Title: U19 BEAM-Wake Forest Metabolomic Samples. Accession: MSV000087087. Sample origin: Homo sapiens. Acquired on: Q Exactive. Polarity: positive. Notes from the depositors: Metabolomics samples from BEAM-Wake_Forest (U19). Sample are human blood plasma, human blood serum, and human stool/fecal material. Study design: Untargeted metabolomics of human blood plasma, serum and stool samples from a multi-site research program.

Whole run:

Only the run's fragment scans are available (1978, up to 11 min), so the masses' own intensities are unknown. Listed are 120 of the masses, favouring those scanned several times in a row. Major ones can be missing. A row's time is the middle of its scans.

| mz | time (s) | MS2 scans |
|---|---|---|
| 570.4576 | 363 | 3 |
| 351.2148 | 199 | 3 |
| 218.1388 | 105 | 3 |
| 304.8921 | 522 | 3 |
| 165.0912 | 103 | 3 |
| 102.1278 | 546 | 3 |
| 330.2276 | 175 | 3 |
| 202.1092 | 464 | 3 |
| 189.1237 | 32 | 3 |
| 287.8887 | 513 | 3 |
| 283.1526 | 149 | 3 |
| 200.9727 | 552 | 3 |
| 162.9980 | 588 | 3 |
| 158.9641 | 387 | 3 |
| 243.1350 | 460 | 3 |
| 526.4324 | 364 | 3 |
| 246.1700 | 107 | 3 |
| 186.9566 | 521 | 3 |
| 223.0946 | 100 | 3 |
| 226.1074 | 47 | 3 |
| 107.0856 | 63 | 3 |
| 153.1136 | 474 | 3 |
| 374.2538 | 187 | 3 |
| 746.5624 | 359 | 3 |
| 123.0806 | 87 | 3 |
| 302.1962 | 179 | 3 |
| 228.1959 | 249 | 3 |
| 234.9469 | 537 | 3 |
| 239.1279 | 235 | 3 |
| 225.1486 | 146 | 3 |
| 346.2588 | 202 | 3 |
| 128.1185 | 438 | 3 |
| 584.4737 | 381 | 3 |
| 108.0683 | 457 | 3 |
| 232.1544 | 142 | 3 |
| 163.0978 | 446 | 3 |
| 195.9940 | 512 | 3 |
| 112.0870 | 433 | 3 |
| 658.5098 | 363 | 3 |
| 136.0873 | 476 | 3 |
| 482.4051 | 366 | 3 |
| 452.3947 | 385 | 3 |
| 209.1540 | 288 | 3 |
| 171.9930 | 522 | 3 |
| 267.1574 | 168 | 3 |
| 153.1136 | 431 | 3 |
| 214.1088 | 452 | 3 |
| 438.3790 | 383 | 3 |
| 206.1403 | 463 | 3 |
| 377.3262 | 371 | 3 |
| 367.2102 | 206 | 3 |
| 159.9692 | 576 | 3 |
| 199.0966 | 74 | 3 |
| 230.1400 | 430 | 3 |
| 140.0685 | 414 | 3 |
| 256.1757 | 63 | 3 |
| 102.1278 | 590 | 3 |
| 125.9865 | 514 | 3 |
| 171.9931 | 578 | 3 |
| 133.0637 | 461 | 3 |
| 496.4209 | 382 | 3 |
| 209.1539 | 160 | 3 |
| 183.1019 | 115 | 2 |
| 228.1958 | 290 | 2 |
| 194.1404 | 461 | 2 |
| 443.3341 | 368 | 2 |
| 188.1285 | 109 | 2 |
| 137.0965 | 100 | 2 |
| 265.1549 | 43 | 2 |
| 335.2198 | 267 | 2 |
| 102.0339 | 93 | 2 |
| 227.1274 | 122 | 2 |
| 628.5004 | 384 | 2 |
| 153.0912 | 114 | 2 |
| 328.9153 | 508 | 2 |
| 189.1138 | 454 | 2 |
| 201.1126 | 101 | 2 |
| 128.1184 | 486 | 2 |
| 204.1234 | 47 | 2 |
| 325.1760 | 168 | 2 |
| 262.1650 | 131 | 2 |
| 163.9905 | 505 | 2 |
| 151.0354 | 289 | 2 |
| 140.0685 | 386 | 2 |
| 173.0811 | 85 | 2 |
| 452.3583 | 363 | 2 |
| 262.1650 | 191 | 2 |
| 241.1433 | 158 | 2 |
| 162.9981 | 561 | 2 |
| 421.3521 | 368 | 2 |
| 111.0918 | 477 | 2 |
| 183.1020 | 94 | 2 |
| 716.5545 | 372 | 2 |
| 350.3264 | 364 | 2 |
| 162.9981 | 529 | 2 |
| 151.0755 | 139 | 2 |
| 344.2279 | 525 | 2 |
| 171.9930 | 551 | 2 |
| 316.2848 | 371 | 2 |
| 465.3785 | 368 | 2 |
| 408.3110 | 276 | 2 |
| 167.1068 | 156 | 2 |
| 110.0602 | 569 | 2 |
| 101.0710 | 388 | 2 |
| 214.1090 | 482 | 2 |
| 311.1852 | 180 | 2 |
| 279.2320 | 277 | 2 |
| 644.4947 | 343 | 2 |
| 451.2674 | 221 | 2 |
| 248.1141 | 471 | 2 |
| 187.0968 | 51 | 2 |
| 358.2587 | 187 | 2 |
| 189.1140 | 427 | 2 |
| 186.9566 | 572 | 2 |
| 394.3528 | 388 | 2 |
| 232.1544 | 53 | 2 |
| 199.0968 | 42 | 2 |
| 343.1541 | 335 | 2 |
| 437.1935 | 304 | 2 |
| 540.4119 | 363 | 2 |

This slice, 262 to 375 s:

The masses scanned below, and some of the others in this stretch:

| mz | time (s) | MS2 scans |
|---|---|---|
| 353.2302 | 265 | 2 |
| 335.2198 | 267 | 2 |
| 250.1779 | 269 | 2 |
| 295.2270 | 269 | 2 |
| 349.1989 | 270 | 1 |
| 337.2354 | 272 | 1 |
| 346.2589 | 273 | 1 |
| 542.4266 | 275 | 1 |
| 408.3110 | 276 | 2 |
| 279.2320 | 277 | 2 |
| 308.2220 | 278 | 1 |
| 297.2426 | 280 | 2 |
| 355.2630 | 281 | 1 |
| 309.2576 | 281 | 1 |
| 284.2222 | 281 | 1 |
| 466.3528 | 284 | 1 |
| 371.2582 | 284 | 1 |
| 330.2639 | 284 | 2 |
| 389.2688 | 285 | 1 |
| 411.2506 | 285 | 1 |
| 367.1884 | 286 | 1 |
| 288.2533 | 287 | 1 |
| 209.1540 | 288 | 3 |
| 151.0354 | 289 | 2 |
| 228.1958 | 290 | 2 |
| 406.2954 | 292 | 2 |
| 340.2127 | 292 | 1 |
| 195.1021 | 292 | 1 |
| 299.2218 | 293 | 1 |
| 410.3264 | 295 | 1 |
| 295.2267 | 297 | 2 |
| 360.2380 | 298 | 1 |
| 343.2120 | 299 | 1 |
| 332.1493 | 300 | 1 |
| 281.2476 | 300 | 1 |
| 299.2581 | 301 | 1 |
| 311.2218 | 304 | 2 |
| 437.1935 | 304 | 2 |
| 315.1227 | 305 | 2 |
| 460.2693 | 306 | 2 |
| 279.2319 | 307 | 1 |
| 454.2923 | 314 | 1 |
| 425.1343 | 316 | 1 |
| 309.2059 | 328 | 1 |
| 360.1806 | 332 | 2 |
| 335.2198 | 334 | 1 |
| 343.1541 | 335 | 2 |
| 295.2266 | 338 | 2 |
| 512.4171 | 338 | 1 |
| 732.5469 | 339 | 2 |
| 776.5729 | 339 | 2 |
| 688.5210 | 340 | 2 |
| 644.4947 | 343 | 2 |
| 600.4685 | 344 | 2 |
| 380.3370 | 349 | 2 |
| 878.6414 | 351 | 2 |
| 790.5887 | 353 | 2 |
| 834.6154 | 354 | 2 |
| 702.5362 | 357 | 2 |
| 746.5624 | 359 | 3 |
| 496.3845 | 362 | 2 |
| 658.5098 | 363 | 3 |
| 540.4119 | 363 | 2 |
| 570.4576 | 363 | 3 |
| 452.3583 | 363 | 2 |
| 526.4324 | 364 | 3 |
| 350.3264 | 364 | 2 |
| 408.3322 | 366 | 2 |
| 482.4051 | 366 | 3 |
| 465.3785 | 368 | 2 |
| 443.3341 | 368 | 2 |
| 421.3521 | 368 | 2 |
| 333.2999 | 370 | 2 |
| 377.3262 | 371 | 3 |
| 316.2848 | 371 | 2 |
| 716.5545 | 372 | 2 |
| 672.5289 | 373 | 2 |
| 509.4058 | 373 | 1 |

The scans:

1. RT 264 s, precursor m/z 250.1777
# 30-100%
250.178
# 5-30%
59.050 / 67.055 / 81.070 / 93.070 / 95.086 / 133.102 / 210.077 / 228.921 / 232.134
The ion is C13H25NNaO2+. Another ion of the same compound would help confirm this. Confidence 0.97.

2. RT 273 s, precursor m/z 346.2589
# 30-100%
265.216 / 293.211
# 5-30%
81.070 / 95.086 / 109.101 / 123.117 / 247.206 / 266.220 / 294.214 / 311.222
Likely formula C18H32O5 ([M+NH4]+, ion C18H36NO5+). Confidence 0.97.

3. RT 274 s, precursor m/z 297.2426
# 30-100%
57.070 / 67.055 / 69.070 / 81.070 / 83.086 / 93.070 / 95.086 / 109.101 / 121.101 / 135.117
The ion is C18H33O3+. Confidence 1.00.

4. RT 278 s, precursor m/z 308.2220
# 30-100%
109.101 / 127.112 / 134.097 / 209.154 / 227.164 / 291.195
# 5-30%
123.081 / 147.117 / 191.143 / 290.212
The ion is C18H30NO3+. Confidence 0.99.

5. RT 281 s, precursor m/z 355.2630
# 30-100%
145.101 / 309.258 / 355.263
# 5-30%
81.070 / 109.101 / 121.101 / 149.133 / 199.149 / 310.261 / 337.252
The ion is C24H35O2+. Confidence 1.00.

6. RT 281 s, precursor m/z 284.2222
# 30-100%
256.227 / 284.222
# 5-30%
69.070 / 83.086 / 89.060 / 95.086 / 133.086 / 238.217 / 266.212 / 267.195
The ion is C16H30NO3+. Confidence 0.97.

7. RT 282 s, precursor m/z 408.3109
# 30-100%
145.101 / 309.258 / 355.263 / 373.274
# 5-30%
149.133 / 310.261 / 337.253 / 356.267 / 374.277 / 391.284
C24H38O4, [M+NH4]+: 12-Ketolithocholic acid or an isomer (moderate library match). CC(CCC(=O)O)C1CCC2C3CCC4CC(O)CCC4(C)C3CC(=O)C12C

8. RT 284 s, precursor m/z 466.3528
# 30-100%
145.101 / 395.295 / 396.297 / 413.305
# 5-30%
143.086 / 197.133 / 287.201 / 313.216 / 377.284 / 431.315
Likely formula C27H44O5 ([M+NH4]+, ion C27H48NO5+). Confidence 0.95. Class: Steroids and steroid derivatives.
Chance of each structure for C27H44O5 [M+NH4]+:
- 3alpha,12alpha-Dihydroxy-7-oxo-5beta-cholestan-26-oic acid, CC(CCCC(C)C1CCC2C3C(=O)CC4CC(O)CCC4(C)C3CC(O)C12C)C(=O)O: 15%
- CC1(C)CCC(C(C)(O)C2CCC3(O)C4=CCC5CC(O)C(O)CC5(C)C4CCC23C)O1: 4%
- other: 81%

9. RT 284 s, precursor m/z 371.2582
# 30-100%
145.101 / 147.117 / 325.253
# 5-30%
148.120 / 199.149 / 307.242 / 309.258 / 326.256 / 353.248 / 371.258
The ion is C24H35O3+. Confidence 1.00.

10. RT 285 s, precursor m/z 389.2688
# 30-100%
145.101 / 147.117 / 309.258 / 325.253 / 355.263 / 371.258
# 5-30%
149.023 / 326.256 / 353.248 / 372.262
The ion is C24H37O4+. Confidence 1.00.

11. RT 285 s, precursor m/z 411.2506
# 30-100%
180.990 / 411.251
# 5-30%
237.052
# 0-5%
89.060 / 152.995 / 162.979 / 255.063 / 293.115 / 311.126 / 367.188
The ion is C24H36NaO4+. Another ion of the same compound would help confirm this. Confidence 0.98.

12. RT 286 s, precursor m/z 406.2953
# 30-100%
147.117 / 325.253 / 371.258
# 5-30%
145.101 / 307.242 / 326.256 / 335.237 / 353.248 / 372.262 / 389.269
The ion is C24H40NO4+. Confidence 1.00. Class: Steroids and steroid derivatives.

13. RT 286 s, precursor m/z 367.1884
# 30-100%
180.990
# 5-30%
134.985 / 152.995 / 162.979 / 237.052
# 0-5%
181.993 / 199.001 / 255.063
Likely formula C16H31O7P ([M+H]+, ion C16H32O7P+). Confidence 0.94. Class: Organic phosphonic acids and derivatives.
Chance of each structure for C16H31O7P [M+H]+:
- CCCCOC(=O)CC(C(=O)O)P(=O)(OCCCC)OCCCC (in silico): 7%
- CCCCOC(=O)CC(C(=O)OCCCC)P(=O)(OCC)OCC (in silico): 5%
- other: 88%

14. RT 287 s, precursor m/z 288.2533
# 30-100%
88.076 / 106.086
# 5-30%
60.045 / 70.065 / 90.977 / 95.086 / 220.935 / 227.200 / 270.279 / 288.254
Formula C16H33NO3, ion [M+H]+. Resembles Lauryl diethanolamide (CCCCCCCCCCCC(=O)N(CCO)CCO) but not peak for peak; possibly an isomer. Chain isomers are possible.

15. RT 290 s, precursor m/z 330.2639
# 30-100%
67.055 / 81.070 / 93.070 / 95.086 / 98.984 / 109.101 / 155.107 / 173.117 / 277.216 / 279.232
Likely formula C18H32O4 ([M+NH4]+, ion C18H36NO4+). Confidence 0.98.

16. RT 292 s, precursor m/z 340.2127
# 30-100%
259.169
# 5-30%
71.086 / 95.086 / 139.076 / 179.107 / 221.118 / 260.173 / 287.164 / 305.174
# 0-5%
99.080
Likely formula C18H26O5 ([M+NH4]+, ion C18H30NO5+). Confidence 0.94.

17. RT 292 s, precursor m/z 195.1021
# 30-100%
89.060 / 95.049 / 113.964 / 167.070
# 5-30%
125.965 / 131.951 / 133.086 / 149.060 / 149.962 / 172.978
Likely formula C11H14O3 ([M+H]+, ion C11H15O3+). Confidence 0.97.
Chance of each structure for C11H14O3 [M+H]+:
- Ethyl 4-ethoxybenzoate, CCOC(=O)c1ccc(OCC)cc1: 46%
- other: 54%

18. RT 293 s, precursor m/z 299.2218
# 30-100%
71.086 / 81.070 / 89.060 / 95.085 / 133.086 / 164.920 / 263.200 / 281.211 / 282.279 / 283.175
Likely formula C17H30O4 ([M+H]+, ion C17H31O4+). Confidence 0.84.

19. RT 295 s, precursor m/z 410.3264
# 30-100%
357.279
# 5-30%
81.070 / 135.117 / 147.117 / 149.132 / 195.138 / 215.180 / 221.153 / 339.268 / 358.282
[M+NH4]+, C24H40O4, CC(CCC(=O)O)C1CCC2C3CCC4CC(O)CCC4(C)C3CC(O)C12C, Deoxycholic acid [level 2] The spectrum does not separate it from ChenoDeoxyCholic acid (CC(CCC(=O)O)C1CCC2C3C(O)CC4CC(O)CCC4(C)C3CCC12C).

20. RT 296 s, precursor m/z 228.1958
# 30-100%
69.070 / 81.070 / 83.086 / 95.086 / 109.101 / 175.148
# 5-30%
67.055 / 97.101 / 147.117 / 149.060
The ion is C13H26NO2+. Confidence 1.00.

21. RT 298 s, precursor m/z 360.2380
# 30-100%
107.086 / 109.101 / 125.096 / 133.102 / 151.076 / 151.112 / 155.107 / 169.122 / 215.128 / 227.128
The ion is C18H34NO6+. Confidence 0.96.

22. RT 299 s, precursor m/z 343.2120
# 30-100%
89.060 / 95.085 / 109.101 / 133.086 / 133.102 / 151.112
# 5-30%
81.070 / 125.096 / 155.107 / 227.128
Likely formula C18H30O6 ([M+H]+, ion C18H31O6+). Confidence 0.91.

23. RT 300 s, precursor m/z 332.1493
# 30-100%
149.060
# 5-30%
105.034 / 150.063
Best structure, with high confidence: Diethylene glycol dibenzoate, O=C(OCCOCCOC(=O)c1ccccc1)c1ccccc1 (C18H18O5, [M+NH4]+). Confidence 0.97.
Chance of each structure for C18H18O5 [M+NH4]+:
- Diethylene glycol dibenzoate, O=C(OCCOCCOC(=O)c1ccccc1)c1ccccc1: 97%
- other: 3%

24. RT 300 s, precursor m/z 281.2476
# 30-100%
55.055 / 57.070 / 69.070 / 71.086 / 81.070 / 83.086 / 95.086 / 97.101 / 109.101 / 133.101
The ion is C18H33O2+. Confidence 1.00. Class: Fatty Acyls.

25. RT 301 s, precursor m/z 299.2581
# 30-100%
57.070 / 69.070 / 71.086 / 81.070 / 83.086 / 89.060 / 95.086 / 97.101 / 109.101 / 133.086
The ion is C18H35O3+. Confidence 1.00.

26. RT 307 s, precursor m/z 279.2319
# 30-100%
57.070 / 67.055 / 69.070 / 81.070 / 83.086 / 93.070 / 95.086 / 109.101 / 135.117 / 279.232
The ion is C18H31O2+. Confidence 1.00.

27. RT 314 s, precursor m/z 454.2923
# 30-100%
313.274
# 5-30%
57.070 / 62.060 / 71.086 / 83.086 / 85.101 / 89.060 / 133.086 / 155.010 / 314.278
LPE 16:0, C21H44NO7P, [M+H]+; lysophosphatidylethanolamine by its class-specific fragments.

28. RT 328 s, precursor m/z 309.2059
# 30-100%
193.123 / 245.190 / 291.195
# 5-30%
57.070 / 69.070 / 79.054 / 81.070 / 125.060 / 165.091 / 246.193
The ion is C18H29O4+. Confidence 0.99.

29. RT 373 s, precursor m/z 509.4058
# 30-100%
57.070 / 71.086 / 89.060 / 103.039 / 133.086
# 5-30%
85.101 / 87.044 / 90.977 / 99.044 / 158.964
Likely formula C27H56O8 ([M+H]+, ion C27H57O8+). Confidence 0.93. Class: Organooxygen compounds.

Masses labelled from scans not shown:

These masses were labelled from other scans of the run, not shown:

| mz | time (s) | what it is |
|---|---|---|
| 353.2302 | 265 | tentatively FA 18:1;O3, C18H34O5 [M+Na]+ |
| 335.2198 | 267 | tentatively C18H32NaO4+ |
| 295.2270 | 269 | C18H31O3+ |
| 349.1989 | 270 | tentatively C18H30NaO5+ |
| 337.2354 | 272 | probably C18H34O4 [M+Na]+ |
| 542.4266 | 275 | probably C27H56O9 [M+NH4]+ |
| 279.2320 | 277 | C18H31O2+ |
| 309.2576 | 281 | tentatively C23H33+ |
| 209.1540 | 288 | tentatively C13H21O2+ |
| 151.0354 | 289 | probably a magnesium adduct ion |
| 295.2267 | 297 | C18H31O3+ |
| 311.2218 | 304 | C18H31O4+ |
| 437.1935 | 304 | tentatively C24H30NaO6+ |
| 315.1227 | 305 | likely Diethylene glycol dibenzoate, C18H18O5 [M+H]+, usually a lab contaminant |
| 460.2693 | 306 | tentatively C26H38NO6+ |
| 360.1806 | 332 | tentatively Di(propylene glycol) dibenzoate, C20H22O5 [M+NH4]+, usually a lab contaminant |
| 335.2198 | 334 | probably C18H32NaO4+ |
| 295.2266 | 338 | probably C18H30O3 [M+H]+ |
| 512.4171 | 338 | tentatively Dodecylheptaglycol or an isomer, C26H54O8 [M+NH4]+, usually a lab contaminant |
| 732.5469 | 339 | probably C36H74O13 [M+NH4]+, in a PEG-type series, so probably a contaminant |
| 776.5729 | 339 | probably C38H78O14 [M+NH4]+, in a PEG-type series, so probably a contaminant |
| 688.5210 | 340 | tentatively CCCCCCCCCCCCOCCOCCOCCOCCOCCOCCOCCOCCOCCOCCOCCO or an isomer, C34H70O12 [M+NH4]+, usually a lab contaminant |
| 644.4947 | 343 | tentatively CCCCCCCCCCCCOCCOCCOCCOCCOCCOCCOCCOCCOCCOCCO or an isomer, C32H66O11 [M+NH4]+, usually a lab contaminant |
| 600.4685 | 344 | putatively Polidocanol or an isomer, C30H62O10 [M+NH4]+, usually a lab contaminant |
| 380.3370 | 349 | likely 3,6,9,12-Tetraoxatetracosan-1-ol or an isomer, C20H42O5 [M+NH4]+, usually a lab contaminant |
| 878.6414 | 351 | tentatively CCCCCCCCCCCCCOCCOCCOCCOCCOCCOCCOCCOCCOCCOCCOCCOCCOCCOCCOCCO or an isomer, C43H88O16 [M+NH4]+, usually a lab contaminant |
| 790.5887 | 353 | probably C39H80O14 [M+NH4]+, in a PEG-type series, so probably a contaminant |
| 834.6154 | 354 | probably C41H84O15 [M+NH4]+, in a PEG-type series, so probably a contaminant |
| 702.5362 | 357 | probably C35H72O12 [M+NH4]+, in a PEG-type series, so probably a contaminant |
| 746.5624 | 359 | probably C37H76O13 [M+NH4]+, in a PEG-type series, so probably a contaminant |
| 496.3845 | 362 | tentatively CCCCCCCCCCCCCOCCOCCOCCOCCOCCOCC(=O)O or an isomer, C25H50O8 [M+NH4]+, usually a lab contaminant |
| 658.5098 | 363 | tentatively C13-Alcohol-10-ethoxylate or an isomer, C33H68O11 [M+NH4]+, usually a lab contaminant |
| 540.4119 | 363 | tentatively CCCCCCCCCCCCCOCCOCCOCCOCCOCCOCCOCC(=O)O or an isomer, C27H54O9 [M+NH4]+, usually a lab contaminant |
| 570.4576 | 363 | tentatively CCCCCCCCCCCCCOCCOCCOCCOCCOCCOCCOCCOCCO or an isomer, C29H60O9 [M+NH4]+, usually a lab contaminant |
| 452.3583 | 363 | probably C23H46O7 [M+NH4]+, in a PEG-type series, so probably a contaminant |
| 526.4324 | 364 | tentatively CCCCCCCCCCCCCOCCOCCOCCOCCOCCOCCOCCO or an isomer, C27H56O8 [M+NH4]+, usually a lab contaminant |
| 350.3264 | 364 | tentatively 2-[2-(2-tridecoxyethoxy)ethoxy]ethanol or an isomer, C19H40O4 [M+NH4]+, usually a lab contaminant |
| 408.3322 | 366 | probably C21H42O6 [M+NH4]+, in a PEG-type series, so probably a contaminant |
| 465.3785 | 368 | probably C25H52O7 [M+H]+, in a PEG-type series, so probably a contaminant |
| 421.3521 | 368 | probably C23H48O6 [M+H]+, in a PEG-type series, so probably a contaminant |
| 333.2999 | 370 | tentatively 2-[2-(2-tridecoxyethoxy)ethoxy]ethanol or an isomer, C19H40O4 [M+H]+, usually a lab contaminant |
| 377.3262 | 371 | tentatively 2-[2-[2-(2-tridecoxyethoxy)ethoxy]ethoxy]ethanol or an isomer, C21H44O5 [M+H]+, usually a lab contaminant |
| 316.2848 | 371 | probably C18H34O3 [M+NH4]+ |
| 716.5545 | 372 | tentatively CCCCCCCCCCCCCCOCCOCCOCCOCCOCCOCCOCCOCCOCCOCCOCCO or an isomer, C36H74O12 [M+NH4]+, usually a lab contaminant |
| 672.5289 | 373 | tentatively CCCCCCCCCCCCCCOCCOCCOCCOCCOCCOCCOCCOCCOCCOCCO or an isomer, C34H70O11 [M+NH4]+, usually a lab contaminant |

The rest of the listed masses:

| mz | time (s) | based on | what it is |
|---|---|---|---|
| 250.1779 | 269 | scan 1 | probably C13H25NNaO2+ |
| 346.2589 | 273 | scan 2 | probably C18H32O5 [M+NH4]+ |
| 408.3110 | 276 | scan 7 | tentatively 12-Ketolithocholic acid or an isomer, C24H38O4 [M+NH4]+ |
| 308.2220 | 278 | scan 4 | C18H30NO3+ |
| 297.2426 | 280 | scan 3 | C18H33O3+ |
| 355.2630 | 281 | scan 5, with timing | probably [M+H-2H2O]+ of the molecule that gives 408.3110 (tentatively 12-Ketolithocholic acid or an isomer) |
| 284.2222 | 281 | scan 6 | C16H30NO3+ |
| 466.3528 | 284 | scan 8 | probably C27H44O5 [M+NH4]+ |
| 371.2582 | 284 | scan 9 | C24H35O3+ |
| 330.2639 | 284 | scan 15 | probably C18H32O4 [M+NH4]+ |
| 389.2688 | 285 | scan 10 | C24H37O4+ |
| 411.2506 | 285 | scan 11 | probably C24H36NaO4+ |
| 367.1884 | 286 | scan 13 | probably C16H31O7P [M+H]+ |
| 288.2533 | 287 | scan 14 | tentatively Lauryl diethanolamide or an isomer, C16H33NO3 [M+H]+, usually a lab contaminant |
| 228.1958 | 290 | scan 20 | C13H26NO2+ |
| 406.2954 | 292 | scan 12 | C24H40NO4+ |
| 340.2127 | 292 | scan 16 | probably C18H26O5 [M+NH4]+ |
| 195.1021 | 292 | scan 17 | probably C11H14O3 [M+H]+ |
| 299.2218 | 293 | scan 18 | probably C17H30O4 [M+H]+ |
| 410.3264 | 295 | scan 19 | putatively Deoxycholic acid or an isomer, C24H40O4 [M+NH4]+ |
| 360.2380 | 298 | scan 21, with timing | probably [M+NH4]+ of the molecule that gives 343.2120 (C18H30O6) |
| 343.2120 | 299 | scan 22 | probably C18H30O6 [M+H]+ |
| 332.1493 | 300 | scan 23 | Diethylene glycol dibenzoate, C18H18O5 [M+NH4]+, usually a lab contaminant |
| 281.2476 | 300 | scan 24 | C18H33O2+ |
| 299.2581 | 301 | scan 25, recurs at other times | C18H35O3+ (perhaps background, or a peak's tail) |
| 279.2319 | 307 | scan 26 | C18H31O2+ |
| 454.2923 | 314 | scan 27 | LPE 16:0, C21H44NO7P [M+H]+ |
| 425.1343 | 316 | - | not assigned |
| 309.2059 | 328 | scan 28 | C18H29O4+ |
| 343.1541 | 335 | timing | probably [M+H]+ of the molecule that gives 360.1806 (tentatively Di(propylene glycol) dibenzoate), usually a lab contaminant |
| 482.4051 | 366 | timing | probably [M+NH4]+ of the molecule that gives 465.3785 (C25H52O7), in a PEG-type series, so probably a contaminant |
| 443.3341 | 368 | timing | probably [M+Na]+ of the molecule that gives 421.3521 (C23H48O6), in a PEG-type series, so probably a contaminant |
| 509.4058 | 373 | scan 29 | probably C27H56O8 [M+H]+, in a PEG-type series, so probably a contaminant |

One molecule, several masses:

- At 276 s, 2 masses probably come from one molecule, tentatively 12-Ketolithocholic acid or an isomer (C24H38O4): 408.3110 [M+NH4]+ and 355.2630 [M+H-2H2O]+.
- At 299 s, 2 masses probably come from one molecule, C18H30O6: 343.2120 [M+H]+ and 360.2380 [M+NH4]+.
- At 332 s, 2 masses probably come from one molecule, tentatively Di(propylene glycol) dibenzoate (C20H22O5), usually a lab contaminant: 360.1806 [M+NH4]+ and 343.1541 [M+H]+.
- At 368 s, 2 masses probably come from one molecule, C25H52O7, in a PEG-type series, so probably a contaminant: 465.3785 [M+H]+ and 482.4051 [M+NH4]+.
- At 368 s, 2 masses probably come from one molecule, C23H48O6, in a PEG-type series, so probably a contaminant: 421.3521 [M+H]+ and 443.3341 [M+Na]+.